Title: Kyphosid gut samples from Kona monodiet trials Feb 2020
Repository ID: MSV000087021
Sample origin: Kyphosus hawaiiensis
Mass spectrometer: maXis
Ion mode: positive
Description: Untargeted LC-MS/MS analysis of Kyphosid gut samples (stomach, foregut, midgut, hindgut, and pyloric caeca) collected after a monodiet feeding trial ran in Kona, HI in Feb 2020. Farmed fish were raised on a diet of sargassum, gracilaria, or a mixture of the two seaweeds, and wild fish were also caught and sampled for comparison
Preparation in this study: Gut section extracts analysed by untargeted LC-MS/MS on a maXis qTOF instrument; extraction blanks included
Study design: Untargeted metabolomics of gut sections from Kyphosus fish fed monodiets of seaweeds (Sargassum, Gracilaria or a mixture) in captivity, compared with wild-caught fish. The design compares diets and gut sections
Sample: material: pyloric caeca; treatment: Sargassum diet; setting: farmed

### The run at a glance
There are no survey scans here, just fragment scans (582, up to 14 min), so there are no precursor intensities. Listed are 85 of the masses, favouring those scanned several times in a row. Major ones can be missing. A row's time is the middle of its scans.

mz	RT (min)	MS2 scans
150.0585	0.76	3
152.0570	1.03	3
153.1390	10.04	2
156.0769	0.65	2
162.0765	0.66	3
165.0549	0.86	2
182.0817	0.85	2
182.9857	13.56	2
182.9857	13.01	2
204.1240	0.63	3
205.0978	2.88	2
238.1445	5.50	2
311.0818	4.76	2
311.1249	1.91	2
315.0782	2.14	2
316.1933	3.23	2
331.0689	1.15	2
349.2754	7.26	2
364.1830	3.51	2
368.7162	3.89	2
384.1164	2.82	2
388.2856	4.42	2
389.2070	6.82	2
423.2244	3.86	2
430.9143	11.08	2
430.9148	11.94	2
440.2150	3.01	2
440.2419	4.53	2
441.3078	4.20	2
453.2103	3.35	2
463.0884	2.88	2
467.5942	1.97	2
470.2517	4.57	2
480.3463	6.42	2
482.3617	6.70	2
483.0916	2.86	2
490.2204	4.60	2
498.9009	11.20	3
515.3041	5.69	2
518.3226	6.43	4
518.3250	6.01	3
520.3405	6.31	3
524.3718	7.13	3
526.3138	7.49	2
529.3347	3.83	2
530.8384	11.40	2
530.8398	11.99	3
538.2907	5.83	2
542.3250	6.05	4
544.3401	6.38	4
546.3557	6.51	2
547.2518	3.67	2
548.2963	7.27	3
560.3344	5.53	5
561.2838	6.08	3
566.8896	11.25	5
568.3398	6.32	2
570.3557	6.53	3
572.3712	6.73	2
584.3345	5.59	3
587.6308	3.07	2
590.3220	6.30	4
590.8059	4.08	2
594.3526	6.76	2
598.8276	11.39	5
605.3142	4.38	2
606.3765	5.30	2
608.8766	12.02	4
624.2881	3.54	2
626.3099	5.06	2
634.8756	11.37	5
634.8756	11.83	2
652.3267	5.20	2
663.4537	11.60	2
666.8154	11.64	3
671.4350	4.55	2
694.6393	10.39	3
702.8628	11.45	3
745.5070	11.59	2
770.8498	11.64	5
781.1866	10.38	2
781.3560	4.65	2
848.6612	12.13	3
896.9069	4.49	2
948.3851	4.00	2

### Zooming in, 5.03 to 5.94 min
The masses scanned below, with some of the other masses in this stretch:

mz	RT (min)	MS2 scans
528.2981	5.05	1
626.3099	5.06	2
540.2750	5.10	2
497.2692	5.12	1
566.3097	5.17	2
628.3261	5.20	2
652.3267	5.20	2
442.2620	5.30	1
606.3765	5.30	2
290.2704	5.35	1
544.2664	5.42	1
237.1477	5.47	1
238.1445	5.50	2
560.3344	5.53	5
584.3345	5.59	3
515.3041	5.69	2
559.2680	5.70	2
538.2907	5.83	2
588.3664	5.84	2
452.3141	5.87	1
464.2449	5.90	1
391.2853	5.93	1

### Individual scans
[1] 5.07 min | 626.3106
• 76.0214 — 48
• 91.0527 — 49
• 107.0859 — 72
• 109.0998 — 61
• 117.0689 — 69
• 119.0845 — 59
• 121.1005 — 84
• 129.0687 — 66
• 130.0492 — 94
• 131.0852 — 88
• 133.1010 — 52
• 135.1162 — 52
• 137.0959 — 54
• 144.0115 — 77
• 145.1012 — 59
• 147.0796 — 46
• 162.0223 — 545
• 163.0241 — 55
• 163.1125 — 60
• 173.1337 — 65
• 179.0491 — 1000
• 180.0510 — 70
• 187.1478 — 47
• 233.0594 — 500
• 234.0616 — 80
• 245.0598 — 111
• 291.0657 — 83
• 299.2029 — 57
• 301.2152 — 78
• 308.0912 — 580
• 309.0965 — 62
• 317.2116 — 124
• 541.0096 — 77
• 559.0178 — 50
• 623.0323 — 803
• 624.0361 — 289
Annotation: Tentative composition C30H48N3O9S+. Estimated probability 0.55. Likely class: Carboxylic acids and derivatives.
Peaks:
  317.2116: C20H29O3+
  301.2152: C20H29O2+
  299.2029: C17H31O2S+
  187.1478: C14H19+
  163.1125: C11H15O+
  162.0223: C5H8NO3S+
  147.0796: C10H11O+
  145.1012: C11H13+
  144.0115: C5H6NO2S+
  137.0959: C9H13O+
  135.1162: C10H15+
  133.1010: C10H13+
  131.0852: C10H11+
  130.0492: C5H8NO3+
  129.0687: C10H9+
  121.1005: C9H13+
  119.0845: C9H11+
  117.0689: C9H9+
  107.0859: C8H11+
  76.0214: C2H6NS+

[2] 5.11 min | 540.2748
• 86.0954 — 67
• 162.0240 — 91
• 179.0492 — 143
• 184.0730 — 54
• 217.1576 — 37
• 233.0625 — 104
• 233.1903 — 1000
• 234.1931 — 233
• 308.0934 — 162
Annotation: Tentative composition C26H42N3O7S+. Estimated probability 0.78.
Peaks:
  308.0934: C15H18NO4S+
  233.1903: C16H25O+
  233.0625: C13H13O2S+
  86.0954: C5H12N+

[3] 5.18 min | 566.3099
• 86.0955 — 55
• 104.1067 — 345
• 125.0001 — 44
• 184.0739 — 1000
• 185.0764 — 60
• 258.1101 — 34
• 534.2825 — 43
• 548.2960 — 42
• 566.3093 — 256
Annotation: Tentative composition C26H49NO10P+. Estimated probability 0.63.
Peaks:
  566.3093: C26H49NO10P+ precursor
  548.2960: C26H47NO9P+ loss of H2O
  534.2825: C25H45NO9P+ loss of CH4O
  184.0739: C5H15NO4P+
  125.0001: C2H6O4P+
  104.1067: C5H14NO+
  86.0955: C5H12N+

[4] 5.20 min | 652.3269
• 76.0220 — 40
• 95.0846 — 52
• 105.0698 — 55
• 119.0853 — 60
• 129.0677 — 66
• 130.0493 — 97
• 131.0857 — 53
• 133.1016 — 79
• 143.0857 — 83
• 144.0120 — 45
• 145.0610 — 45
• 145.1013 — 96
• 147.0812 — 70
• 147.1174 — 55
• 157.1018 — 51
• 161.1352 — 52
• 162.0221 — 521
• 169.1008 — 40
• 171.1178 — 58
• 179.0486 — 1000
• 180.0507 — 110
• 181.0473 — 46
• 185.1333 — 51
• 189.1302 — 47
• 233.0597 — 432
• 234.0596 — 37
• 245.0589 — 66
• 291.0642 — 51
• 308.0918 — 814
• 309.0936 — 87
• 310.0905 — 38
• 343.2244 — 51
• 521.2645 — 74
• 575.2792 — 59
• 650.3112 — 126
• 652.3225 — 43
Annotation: Ion C32H50N3O9S+, likely [M+H]+ of C32H49N3O9S; structure open. Estimated probability 0.86. Likely class: Carboxylic acids and derivatives.
Peaks:
  652.3225: C32H50N3O9S+ precursor
  575.2792: C30H43N2O7S+ loss of C2H7NO2
  189.1302: C10H21OS+
  185.1333: C14H17+
  162.0221: C5H8NO3S+
  161.1352: C9H21S+
  157.1018: C12H13+
  147.1174: C11H15+
  147.0812: C10H11O+
  145.1013: C11H13+
  145.0610: C5H9N2O3+
  144.0120: C5H6NO2S+
  143.0857: C11H11+
  133.1016: C10H13+
  131.0857: C10H11+
  130.0493: C5H8NO3+
  119.0853: C9H11+
  105.0698: C8H9+
  95.0846: C7H11+
Candidates for C32H49N3O9S [M+H]+, with the chance of each:
  0.11 CCC=CCC=CCC(O)C(C=CC=CC=CCCCCCC(=O)O)SCC(NC(=O)CCC(N)C(=O)O)C(=O)NCC(=O)O (in silico)
  0.08 CCCCCCCc1ccc(CC=CC(SCC(NC(=O)CCC(N)C(=O)O)C(=O)NCC(=O)O)C(O)CCCC(=O)O)cc1
  0.04 CCC=CCC(=O)CC(C=CCC=CCC=CCCCCCC(=O)O)SCC(NC(=O)CCC(N)C(=O)O)C(=O)NCC(=O)O
  0.03 CCC=CCC=CC(CC(=O)CC=CCC=CCCCCCC(=O)O)SCC(NC(=O)CCC(N)C(=O)O)C(=O)NCC(=O)O
  0.74 not listed

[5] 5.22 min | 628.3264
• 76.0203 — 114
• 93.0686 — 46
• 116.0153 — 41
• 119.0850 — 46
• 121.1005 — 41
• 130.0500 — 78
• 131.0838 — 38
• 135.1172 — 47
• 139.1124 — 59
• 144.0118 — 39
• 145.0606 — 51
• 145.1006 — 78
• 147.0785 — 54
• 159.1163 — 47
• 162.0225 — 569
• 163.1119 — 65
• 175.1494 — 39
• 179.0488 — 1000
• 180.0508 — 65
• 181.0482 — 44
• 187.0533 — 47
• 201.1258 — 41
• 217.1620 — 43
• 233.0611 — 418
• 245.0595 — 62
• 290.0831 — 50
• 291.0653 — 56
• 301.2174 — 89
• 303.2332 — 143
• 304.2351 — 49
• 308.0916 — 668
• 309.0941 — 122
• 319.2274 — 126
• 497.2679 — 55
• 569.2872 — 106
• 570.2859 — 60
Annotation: Fragments with one fitting formula: 163.1119 C11H15O+, 145.1006 C11H13+, 139.1124 C9H15O+, 130.0500 C5H8NO3+. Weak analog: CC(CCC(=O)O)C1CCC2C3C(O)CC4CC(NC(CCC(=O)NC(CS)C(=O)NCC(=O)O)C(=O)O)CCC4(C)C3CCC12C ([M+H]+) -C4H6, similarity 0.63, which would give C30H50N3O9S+.

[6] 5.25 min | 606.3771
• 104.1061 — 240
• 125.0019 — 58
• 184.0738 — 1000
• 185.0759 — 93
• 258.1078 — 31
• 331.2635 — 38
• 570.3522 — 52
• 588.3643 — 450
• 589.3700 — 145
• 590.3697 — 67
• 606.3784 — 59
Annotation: Neutral losses: H2O to 588.3643. Fragments with one fitting formula: 104.1061 C5H14NO+. Often a marker: 104.1061 (choline); isomers are possible. Tentative formulas, best first: C32H52N3O8+ 0.48.

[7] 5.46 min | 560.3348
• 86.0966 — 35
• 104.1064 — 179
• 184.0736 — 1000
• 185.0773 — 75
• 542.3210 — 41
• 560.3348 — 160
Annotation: Ion C28H51NO8P+, likely [M+H]+ of C28H50NO8P; structure open. Estimated probability 0.99. Likely class: Glycerophospholipids.
Peaks:
  560.3348: C28H51NO8P+ precursor
  542.3210: C28H49NO7P+ loss of H2O
  184.0736: C5H15NO4P+
  104.1064: C5H14NO+

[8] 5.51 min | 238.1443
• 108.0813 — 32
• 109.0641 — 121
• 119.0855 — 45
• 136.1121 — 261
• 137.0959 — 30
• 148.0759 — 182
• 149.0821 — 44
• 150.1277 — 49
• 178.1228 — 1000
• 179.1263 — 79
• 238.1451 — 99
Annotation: Ion C13H20NO3+, likely [M+H]+ of C13H19NO3; structure open. Estimated probability 0.86.
Peaks:
  238.1451: C13H20NO3+ precursor
  178.1228: C11H16NO+ loss of C2H4O2
  150.1277: C10H16N+ loss of C3H4O3
  148.0759: C9H10NO+ loss of C4H10O2
  136.1121: C9H14N+ loss of C4H6O3
  119.0855: C9H11+ loss of C4H9NO3
  109.0641: C7H9O+ loss of C6H11NO2

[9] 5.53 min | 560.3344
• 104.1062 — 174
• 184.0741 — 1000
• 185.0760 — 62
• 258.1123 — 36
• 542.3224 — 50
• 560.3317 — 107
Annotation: Ion C28H51NO8P+, likely [M+H]+ of C28H50NO8P; structure open. Estimated probability 0.99. Likely class: Glycerophospholipids.
Peaks:
  560.3317: C28H51NO8P+ precursor
  542.3224: C28H49NO7P+ loss of H2O
  104.1062: C5H14NO+

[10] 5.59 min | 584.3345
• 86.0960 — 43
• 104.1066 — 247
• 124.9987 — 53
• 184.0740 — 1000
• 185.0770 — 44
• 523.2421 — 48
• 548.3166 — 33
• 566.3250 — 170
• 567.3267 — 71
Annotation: Ion C30H51NO8P+, likely [M+H]+ of C30H50NO8P; structure open. Estimated probability 0.95. Likely class: Glycerophospholipids.
Peaks:
  566.3250: C30H49NO7P+ loss of H2O
  184.0740: C5H15NO4P+
  124.9987: C2H6O4P+
  104.1066: C5H14NO+
  86.0960: C5H12N+

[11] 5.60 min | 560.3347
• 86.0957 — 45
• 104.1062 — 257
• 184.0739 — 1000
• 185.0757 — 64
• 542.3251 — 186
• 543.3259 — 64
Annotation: Likely the lipid LPC 20:4;O (C28H50NO8P, [M+H]+). Estimated probability 0.80.
Peaks:
  542.3251: C28H49NO7P+ loss of H2O
  184.0739: C5H15NO4P+
  104.1062: C5H14NO+
  86.0957: C5H12N+

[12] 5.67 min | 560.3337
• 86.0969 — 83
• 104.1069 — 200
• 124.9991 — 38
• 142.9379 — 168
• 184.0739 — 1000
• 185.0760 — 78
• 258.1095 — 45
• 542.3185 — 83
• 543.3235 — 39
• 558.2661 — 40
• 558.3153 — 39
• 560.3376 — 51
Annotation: Ion C28H51NO8P+, likely [M+H]+ of C28H50NO8P; structure open. Estimated probability 0.98. Likely class: Glycerophospholipids.
Peaks:
  560.3376: C28H51NO8P+ precursor
  258.1095: C8H21NO6P+
  184.0739: C5H15NO4P+
  104.1069: C5H14NO+
  86.0969: C5H12N+

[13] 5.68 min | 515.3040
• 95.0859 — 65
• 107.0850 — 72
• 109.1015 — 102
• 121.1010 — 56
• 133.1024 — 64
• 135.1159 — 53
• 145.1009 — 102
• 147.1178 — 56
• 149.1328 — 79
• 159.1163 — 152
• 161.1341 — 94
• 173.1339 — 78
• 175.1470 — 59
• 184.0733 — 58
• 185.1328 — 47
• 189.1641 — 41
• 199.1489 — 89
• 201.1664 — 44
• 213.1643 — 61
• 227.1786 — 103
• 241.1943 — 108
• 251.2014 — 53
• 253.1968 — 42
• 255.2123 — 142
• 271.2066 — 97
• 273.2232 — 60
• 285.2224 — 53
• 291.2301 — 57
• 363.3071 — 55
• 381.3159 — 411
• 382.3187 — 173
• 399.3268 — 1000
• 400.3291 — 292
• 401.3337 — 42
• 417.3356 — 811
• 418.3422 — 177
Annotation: Composition C27H47O7S+; not identified further. Estimated probability 1.00. Likely class: Steroids and steroid derivatives.
Peaks:
  418.3422: C27H46O3+•
  417.3356: C27H45O3+ loss of H2O4S
  399.3268: C24H47O2S+ loss of C3O5
  381.3159: C24H45OS+ loss of C3H2O6
  363.3071: C24H43S+ loss of C3H4O7
  291.2301: C19H31O2+
  273.2232: C16H33OS+
  271.2066: C19H27O+
  255.2123: C16H31S+
  253.1968: C16H29S+
  251.2014: C16H27O2+
  241.1943: C18H25+
  227.1786: C17H23+
  213.1643: C16H21+
  201.1664: C12H25S+
  199.1489: C15H19+
  189.1641: C14H21+
  185.1328: C14H17+
  175.1470: C13H19+
  159.1163: C12H15+
  149.1328: C11H17+
  145.1009: C11H13+
  135.1159: C10H15+
  121.1010: C9H13+
  109.1015: C8H13+
  107.0850: C8H11+
  95.0859: C7H11+

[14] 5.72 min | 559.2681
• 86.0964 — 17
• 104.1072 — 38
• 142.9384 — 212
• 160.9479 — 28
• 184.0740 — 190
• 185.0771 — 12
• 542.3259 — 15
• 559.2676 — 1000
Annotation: Fragments with one fitting formula: 104.1072 C5H14NO+, 86.0964 C5H12N+. Often a marker: 104.1072 (choline); isomers are possible.

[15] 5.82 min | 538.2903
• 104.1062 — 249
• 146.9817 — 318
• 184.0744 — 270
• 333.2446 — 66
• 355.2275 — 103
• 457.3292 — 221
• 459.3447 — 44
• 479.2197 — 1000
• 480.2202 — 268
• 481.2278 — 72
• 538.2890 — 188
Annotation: Tentative composition C26H46NNaO7P+. This scan alone may not settle the call.

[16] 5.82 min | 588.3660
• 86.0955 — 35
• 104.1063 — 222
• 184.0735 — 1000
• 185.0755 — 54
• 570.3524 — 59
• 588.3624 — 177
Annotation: Likely the lipid PC 22:3 (C30H54NO8P, [M+H]+). This scan alone may not settle the call. Estimated probability 0.80.
Peaks:
  588.3624: C30H55NO8P+ precursor
  570.3524: C30H53NO7P+ loss of H2O
  184.0735: C5H15NO4P+
  104.1063: C5H14NO+

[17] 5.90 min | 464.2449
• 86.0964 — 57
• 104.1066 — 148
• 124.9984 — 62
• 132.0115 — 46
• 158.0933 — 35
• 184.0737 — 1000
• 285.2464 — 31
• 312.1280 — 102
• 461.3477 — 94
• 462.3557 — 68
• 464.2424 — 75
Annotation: Fragments with one fitting formula: 104.1066 C5H14NO+, 86.0964 C5H12N+.

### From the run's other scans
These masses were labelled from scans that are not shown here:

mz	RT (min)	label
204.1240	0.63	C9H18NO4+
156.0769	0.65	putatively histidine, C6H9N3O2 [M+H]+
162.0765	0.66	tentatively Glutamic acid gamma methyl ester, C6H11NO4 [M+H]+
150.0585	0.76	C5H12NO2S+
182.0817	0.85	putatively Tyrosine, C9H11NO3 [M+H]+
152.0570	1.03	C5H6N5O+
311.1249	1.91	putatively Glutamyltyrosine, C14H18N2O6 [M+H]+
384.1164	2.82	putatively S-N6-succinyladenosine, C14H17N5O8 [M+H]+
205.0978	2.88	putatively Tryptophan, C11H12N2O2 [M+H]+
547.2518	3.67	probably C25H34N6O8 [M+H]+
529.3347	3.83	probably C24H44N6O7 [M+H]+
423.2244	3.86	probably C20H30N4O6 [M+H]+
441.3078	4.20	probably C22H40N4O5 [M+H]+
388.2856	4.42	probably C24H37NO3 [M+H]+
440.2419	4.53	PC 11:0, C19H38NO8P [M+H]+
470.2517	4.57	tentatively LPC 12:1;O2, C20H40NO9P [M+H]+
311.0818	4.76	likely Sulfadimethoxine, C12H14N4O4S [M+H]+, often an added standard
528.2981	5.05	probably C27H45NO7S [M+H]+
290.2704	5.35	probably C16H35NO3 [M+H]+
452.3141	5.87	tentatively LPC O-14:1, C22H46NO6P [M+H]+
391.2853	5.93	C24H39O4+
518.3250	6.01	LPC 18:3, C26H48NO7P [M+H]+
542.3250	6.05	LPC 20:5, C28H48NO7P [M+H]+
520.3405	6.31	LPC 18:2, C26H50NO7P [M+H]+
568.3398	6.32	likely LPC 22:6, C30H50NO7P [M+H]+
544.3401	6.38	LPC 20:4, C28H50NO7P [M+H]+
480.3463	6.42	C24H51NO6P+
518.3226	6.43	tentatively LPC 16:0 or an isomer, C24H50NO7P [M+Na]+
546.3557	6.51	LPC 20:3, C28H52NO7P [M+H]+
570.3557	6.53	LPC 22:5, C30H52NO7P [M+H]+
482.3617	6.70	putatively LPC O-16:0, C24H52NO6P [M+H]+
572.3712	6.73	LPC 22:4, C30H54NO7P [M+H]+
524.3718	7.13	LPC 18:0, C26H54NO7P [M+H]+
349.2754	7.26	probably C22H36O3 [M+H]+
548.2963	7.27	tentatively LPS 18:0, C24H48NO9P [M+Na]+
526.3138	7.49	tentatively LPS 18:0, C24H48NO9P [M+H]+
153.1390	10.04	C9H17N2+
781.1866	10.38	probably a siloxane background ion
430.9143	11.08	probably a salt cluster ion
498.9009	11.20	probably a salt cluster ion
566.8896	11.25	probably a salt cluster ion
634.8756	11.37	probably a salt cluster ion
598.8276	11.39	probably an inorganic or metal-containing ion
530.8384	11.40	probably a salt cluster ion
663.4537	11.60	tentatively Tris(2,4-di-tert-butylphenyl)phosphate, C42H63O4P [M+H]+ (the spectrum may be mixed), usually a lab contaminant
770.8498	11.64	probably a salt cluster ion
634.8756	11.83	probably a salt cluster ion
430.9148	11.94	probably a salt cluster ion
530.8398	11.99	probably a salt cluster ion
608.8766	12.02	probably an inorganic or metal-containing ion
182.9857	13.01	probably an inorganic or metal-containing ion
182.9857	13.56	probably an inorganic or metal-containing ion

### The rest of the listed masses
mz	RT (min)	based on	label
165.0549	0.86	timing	probably [M+H-NH3]+ of the molecule that gives 182.0817 (putatively Tyrosine)
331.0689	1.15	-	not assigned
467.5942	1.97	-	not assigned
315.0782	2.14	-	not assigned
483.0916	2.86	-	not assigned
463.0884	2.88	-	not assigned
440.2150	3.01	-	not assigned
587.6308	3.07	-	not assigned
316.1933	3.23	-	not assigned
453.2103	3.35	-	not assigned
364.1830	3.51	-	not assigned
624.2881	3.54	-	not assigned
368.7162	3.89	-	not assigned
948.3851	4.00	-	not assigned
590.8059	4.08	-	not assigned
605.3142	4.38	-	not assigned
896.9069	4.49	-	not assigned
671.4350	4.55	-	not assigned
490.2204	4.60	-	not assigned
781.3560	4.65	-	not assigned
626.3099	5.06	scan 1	tentatively C30H48N3O9S+
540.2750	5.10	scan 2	tentatively C26H42N3O7S+
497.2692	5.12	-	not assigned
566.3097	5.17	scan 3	tentatively C26H49NO10P+
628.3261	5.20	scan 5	not assigned
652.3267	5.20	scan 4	probably C32H49N3O9S [M+H]+
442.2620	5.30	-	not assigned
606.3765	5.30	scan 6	not assigned
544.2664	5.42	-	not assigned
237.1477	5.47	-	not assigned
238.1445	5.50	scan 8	probably C13H19NO3 [M+H]+
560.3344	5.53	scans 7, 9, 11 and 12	likely LPC 20:4;O, C28H50NO8P [M+H]+
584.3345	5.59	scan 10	probably C30H50NO8P [M+H]+
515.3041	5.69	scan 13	C27H47O7S+
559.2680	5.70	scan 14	not assigned
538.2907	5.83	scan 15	tentatively C26H46NNaO7P+
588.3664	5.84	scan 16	likely PC 22:3, C30H54NO8P [M+H]+
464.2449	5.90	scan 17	not assigned
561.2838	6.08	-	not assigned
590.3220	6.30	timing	probably [M+Na]+ of the molecule that gives 568.3398 (likely LPC 22:6)
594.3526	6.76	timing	probably [M+Na]+ of the molecule that gives 572.3712 (LPC 22:4)
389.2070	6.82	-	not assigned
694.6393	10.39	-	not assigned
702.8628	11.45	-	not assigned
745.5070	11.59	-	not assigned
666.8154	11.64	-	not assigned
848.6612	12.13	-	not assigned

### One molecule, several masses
- At 0.85 min, 2 masses probably come from one molecule, putatively Tyrosine (C9H11NO3): 182.0817 [M+H]+ and 165.0549 [M+H-NH3]+.
- At 6.32 min, 2 masses probably come from one molecule, likely LPC 22:6 (C30H50NO7P): 568.3398 [M+H]+ and 590.3220 [M+Na]+.
- At 6.73 min, 2 masses probably come from one molecule, LPC 22:4 (C30H54NO7P): 572.3712 [M+H]+ and 594.3526 [M+Na]+.